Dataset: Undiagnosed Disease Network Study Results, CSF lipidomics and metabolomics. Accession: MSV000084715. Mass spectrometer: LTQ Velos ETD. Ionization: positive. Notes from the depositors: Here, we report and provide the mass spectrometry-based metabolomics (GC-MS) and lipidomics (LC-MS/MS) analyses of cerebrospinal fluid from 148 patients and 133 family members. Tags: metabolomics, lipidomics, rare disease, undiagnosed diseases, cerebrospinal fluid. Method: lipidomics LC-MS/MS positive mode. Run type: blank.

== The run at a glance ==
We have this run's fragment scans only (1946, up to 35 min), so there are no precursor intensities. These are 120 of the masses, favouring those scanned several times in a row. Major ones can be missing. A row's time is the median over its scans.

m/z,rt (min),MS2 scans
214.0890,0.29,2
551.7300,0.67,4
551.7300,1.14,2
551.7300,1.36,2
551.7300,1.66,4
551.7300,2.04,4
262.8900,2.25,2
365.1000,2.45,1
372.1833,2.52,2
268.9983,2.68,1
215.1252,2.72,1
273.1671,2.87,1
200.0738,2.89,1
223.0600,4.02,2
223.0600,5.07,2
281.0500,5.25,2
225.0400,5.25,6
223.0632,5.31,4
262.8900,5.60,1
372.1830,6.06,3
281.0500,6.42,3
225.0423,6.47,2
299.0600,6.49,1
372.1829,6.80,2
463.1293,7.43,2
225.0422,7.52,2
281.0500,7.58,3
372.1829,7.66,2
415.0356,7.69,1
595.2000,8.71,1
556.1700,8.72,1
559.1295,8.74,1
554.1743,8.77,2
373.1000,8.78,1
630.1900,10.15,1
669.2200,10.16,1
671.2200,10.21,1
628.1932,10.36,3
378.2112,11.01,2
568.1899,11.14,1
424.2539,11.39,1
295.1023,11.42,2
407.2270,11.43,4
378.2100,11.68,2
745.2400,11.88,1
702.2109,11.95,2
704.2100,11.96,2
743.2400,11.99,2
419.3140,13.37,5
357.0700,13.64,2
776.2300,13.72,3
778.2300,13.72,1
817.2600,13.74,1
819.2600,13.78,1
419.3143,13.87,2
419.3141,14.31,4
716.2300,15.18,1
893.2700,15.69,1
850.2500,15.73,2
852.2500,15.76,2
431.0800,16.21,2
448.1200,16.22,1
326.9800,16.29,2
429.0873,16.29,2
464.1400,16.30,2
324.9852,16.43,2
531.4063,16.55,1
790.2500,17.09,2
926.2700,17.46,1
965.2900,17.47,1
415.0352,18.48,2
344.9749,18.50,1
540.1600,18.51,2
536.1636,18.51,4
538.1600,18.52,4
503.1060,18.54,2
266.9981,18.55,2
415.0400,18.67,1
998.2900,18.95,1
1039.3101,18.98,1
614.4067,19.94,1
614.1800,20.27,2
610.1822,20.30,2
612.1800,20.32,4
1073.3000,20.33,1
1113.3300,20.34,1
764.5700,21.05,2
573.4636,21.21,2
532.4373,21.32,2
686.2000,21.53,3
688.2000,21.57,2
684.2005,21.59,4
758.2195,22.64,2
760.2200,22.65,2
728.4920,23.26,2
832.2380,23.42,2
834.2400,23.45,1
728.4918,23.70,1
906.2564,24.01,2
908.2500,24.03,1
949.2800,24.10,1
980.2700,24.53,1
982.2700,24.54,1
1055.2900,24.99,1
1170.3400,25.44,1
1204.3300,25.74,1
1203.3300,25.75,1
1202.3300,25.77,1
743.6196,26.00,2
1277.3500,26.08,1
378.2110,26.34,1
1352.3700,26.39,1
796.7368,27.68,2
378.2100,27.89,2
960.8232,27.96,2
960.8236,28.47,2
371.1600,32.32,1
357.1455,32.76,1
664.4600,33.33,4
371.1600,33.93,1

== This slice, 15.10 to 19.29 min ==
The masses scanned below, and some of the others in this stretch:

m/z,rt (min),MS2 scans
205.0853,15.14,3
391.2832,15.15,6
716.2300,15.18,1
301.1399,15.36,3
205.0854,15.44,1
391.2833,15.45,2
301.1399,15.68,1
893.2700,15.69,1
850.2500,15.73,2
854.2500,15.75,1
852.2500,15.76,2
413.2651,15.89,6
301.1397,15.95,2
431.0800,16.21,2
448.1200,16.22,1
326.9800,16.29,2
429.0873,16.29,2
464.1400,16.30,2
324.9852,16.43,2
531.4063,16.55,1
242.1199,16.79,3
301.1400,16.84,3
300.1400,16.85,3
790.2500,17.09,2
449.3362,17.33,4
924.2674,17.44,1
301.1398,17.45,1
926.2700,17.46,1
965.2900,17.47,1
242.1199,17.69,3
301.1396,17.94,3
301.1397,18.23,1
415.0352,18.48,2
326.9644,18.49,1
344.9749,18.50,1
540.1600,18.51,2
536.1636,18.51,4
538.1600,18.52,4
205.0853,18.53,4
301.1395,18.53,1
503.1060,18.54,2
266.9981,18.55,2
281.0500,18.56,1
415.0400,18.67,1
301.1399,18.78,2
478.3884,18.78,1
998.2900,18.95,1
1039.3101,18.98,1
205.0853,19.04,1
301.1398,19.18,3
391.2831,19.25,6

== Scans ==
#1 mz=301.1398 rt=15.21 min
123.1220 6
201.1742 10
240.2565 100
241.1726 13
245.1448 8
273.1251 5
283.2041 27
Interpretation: Best ion formula, uncertain: C16H22NaO4+. A better scan would help confirm this.

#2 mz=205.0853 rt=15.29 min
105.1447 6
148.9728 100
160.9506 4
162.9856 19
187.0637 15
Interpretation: Best ion formula, uncertain: C12H13O3+. A better scan would help confirm this. Much of the strong signal is not assigned to this ion.

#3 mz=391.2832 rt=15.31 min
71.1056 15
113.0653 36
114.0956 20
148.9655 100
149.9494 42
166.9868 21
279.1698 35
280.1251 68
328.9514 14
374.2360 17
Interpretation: Best ion formula, uncertain: C24H39O4+. A better scan would help confirm this. Much of the strong signal is not assigned to this ion.

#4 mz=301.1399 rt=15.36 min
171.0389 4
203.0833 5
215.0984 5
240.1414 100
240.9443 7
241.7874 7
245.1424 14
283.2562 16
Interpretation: Composition C16H22NaO4+; not identified further. Another ion of the same compound would help confirm this.

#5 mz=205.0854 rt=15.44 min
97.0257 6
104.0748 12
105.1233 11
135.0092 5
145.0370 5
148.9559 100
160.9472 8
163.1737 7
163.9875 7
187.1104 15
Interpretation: Composition C12H13O3+; not identified further. A better scan would help confirm this. Much of the strong signal is not assigned to this ion.

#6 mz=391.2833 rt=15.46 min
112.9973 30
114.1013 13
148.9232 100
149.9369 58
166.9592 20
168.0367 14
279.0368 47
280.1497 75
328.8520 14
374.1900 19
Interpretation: Best ion formula, uncertain: C24H39O4+. A better scan would help confirm this. Much of the strong signal is not assigned to this ion.

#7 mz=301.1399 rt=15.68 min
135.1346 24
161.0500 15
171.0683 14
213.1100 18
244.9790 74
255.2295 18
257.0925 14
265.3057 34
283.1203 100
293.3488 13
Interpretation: Composition C16H22NaO4+; not identified further. Another ion of the same compound would help confirm this.

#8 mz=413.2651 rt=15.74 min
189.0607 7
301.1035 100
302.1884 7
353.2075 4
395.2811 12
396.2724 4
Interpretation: Best ion formula, uncertain: C24H38NaO4+. A better scan would help confirm this.

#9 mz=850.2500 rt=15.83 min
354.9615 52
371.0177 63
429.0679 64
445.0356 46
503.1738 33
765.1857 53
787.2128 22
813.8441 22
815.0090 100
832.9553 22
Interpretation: Reads as siloxane background ion. A better scan would help confirm this.

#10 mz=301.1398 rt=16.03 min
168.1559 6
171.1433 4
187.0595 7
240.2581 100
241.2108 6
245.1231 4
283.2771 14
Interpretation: Composition C16H22NaO4+; not identified further. Another ion of the same compound would help confirm this.

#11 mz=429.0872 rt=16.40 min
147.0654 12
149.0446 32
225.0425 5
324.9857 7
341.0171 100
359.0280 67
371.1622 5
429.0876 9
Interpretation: Reads as siloxane background ion.

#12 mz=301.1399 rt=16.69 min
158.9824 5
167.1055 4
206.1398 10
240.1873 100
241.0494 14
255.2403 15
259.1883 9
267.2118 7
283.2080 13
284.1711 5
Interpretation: Composition C16H22NaO4+; not identified further. Another ion of the same compound would help confirm this.

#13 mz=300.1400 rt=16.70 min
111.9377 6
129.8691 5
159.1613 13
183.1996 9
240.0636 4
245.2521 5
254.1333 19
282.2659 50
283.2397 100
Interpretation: Losses from the precursor: CH2O2 to 254.1333.

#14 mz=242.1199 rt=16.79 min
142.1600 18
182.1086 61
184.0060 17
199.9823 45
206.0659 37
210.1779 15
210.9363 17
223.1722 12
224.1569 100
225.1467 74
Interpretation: Unknown.

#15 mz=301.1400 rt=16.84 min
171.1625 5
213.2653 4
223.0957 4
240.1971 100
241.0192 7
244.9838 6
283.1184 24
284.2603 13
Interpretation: Composition C16H22NaO4+; not identified further. Another ion of the same compound would help confirm this.

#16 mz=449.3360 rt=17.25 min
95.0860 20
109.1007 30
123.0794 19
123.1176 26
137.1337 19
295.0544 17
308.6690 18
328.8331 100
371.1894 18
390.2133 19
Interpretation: Low-mass fragments fit 137.1337 C10H17+, 123.1176 C9H15+, 95.0860 C7H11+.

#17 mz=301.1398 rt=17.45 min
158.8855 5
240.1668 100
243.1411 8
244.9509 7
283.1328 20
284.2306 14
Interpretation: Composition C16H22NaO4+; not identified further. Another ion of the same compound would help confirm this.

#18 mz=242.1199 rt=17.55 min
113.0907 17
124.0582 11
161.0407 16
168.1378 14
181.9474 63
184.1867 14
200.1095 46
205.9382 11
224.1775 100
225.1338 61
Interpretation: Losses from the precursor: C2H2O to 200.1095.

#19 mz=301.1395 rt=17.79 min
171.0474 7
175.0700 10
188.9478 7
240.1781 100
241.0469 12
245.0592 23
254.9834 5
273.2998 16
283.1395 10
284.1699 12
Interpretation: Best ion formula, uncertain: C16H22NaO4+. A better scan would help confirm this.

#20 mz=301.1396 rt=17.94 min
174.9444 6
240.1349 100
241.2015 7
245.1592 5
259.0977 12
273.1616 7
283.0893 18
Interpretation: Best ion formula, uncertain: C16H22NaO4+. A better scan would help confirm this.

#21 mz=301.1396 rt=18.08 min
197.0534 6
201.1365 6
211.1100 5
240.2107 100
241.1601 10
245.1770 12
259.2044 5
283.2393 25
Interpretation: Best ion formula, uncertain: C16H22NaO4+. A better scan would help confirm this.

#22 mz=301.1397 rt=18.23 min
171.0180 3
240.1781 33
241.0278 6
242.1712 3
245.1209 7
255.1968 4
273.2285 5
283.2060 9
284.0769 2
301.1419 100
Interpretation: Composition C16H22NaO4+; not identified further. Another ion of the same compound would help confirm this.

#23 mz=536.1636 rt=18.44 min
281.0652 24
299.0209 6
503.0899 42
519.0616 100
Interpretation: Reads as siloxane background ion. A better scan would help confirm this.

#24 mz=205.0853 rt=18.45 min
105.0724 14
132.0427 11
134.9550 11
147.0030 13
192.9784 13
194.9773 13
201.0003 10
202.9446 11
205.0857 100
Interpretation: Best ion formula, uncertain: C12H13O3+. A better scan would help confirm this.

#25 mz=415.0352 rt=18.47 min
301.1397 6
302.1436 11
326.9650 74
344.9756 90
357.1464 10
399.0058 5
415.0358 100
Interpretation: Reads as inorganic or metal-containing ion.

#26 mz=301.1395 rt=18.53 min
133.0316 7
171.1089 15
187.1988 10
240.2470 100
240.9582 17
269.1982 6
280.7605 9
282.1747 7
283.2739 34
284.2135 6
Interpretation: Best ion formula, uncertain: C16H22NaO4+. Another ion of the same compound would help confirm this.

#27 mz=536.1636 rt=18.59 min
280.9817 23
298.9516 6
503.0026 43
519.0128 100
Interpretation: Reads as siloxane background ion. A better scan would help confirm this.

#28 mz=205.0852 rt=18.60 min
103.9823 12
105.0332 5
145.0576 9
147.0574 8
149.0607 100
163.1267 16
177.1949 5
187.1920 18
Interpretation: Best ion formula, uncertain: C12H13O3+. A better scan would help confirm this.
Assigned peaks: m/z 149.0607 C9H9O2+; m/z 105.0332 C7H5O+

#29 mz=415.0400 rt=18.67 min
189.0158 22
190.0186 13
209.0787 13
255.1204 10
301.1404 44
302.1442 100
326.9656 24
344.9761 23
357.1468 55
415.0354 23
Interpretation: Reads as inorganic or metal-containing ion. A better scan would help confirm this.

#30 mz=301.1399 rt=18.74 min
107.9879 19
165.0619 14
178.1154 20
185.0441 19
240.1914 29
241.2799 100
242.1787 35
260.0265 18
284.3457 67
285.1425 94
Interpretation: Composition C16H22NaO4+; not identified further. Another ion of the same compound would help confirm this.

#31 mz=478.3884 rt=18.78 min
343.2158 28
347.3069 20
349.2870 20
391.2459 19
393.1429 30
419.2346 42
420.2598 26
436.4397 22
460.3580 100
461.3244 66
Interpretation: Best ion formula, uncertain: C29H52NO4+. Much of the strong signal is not assigned to this ion.

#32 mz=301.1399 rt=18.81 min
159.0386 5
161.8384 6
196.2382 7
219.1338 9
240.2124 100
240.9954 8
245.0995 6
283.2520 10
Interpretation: Best ion formula, uncertain: C16H22NaO4+. Another ion of the same compound would help confirm this.

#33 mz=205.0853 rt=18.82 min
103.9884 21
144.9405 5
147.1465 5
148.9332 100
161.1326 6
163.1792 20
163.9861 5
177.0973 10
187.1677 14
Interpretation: Best ion formula, uncertain: C12H13O3+. A better scan would help confirm this. Much of the strong signal is not assigned to this ion.

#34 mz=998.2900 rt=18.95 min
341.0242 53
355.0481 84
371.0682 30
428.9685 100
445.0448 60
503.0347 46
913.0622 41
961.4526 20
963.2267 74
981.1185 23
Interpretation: Reads as siloxane background ion. A better scan would help confirm this.

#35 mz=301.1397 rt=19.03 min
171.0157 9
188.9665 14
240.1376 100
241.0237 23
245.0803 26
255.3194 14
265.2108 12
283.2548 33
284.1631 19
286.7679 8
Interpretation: Ion C16H22NaO4+, likely [M+Na]+ of C16H22O4; structure open. Class: Benzene and substituted derivatives. Another ion of the same compound would help confirm this.
Assigned peaks: m/z 245.0803 C12H14NaO4+

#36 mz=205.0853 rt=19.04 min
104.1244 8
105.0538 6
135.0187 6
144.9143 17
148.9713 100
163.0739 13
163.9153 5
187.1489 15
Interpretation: Best ion formula, uncertain: C12H13O3+. A better scan would help confirm this. Much of the strong signal is not assigned to this ion.

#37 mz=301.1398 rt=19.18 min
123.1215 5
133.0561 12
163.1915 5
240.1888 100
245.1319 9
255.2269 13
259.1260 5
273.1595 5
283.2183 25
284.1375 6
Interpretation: Composition C16H22NaO4+; not identified further. Another ion of the same compound would help confirm this.

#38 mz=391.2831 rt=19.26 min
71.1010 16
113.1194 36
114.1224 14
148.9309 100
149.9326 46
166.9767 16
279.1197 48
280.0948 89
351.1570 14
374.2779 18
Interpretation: Best ion formula, uncertain: C24H39O4+. A better scan would help confirm this. Much of the strong signal is not assigned to this ion.

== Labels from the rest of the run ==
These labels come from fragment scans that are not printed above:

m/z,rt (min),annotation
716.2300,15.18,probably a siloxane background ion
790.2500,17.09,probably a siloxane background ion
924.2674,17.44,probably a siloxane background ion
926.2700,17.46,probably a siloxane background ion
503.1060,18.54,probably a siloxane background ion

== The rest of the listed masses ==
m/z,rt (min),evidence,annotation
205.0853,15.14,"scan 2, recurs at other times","tentatively C12H13O3+ (the spectrum may be mixed) (perhaps background, or a peak's tail)"
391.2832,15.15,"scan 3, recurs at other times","tentatively C24H39O4+ (the spectrum may be mixed) (perhaps background, or a peak's tail)"
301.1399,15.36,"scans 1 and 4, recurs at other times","tentatively C16H22NaO4+ (perhaps background, or a peak's tail)"
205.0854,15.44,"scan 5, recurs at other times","probably C12H13O3+ (the spectrum may be mixed) (perhaps background, or a peak's tail)"
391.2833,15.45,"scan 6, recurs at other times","tentatively C24H39O4+ (the spectrum may be mixed) (perhaps background, or a peak's tail)"
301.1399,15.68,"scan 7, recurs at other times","probably C16H22NaO4+ (perhaps background, or a peak's tail)"
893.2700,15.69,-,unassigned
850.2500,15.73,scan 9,probably a siloxane background ion
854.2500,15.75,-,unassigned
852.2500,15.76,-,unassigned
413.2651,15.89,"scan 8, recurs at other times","tentatively C24H38NaO4+ (perhaps background, or a peak's tail)"
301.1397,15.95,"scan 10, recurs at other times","probably C16H22NaO4+ (perhaps background, or a peak's tail)"
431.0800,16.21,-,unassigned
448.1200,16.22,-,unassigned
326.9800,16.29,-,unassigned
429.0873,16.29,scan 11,probably a siloxane background ion
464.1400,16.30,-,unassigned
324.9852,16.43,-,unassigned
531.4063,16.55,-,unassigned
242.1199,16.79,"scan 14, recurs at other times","unassigned (perhaps background, or a peak's tail)"
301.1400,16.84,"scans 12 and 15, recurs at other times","probably C16H22NaO4+ (perhaps background, or a peak's tail)"
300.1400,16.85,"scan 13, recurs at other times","unassigned (perhaps background, or a peak's tail)"
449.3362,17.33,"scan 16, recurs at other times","unassigned (perhaps background, or a peak's tail)"
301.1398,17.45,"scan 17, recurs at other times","probably C16H22NaO4+ (perhaps background, or a peak's tail)"
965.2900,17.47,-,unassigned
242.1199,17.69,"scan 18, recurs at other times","unassigned (perhaps background, or a peak's tail)"
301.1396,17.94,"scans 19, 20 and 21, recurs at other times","tentatively C16H22NaO4+ (perhaps background, or a peak's tail)"
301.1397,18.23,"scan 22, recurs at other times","probably C16H22NaO4+ (perhaps background, or a peak's tail)"
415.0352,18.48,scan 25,probably an inorganic or metal-containing ion
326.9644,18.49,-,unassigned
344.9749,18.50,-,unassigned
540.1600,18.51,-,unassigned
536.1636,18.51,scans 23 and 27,probably a siloxane background ion
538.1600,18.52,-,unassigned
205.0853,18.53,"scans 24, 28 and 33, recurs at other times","tentatively C12H13O3+ (perhaps background, or a peak's tail)"
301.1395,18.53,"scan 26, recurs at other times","tentatively C16H22NaO4+ (perhaps background, or a peak's tail)"
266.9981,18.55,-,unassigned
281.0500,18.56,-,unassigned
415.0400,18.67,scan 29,probably an inorganic or metal-containing ion
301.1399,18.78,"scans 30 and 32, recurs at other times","probably C16H22NaO4+ (perhaps background, or a peak's tail)"
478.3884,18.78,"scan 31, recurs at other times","tentatively C29H52NO4+ (the spectrum may be mixed) (perhaps background, or a peak's tail)"
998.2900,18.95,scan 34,probably a siloxane background ion
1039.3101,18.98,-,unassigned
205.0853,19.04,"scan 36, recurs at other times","tentatively C12H13O3+ (the spectrum may be mixed) (perhaps background, or a peak's tail)"
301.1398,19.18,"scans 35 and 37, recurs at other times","probably C16H22O4 [M+Na]+ (perhaps background, or a peak's tail)"
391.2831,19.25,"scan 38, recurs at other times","tentatively C24H39O4+ (the spectrum may be mixed) (perhaps background, or a peak's tail)"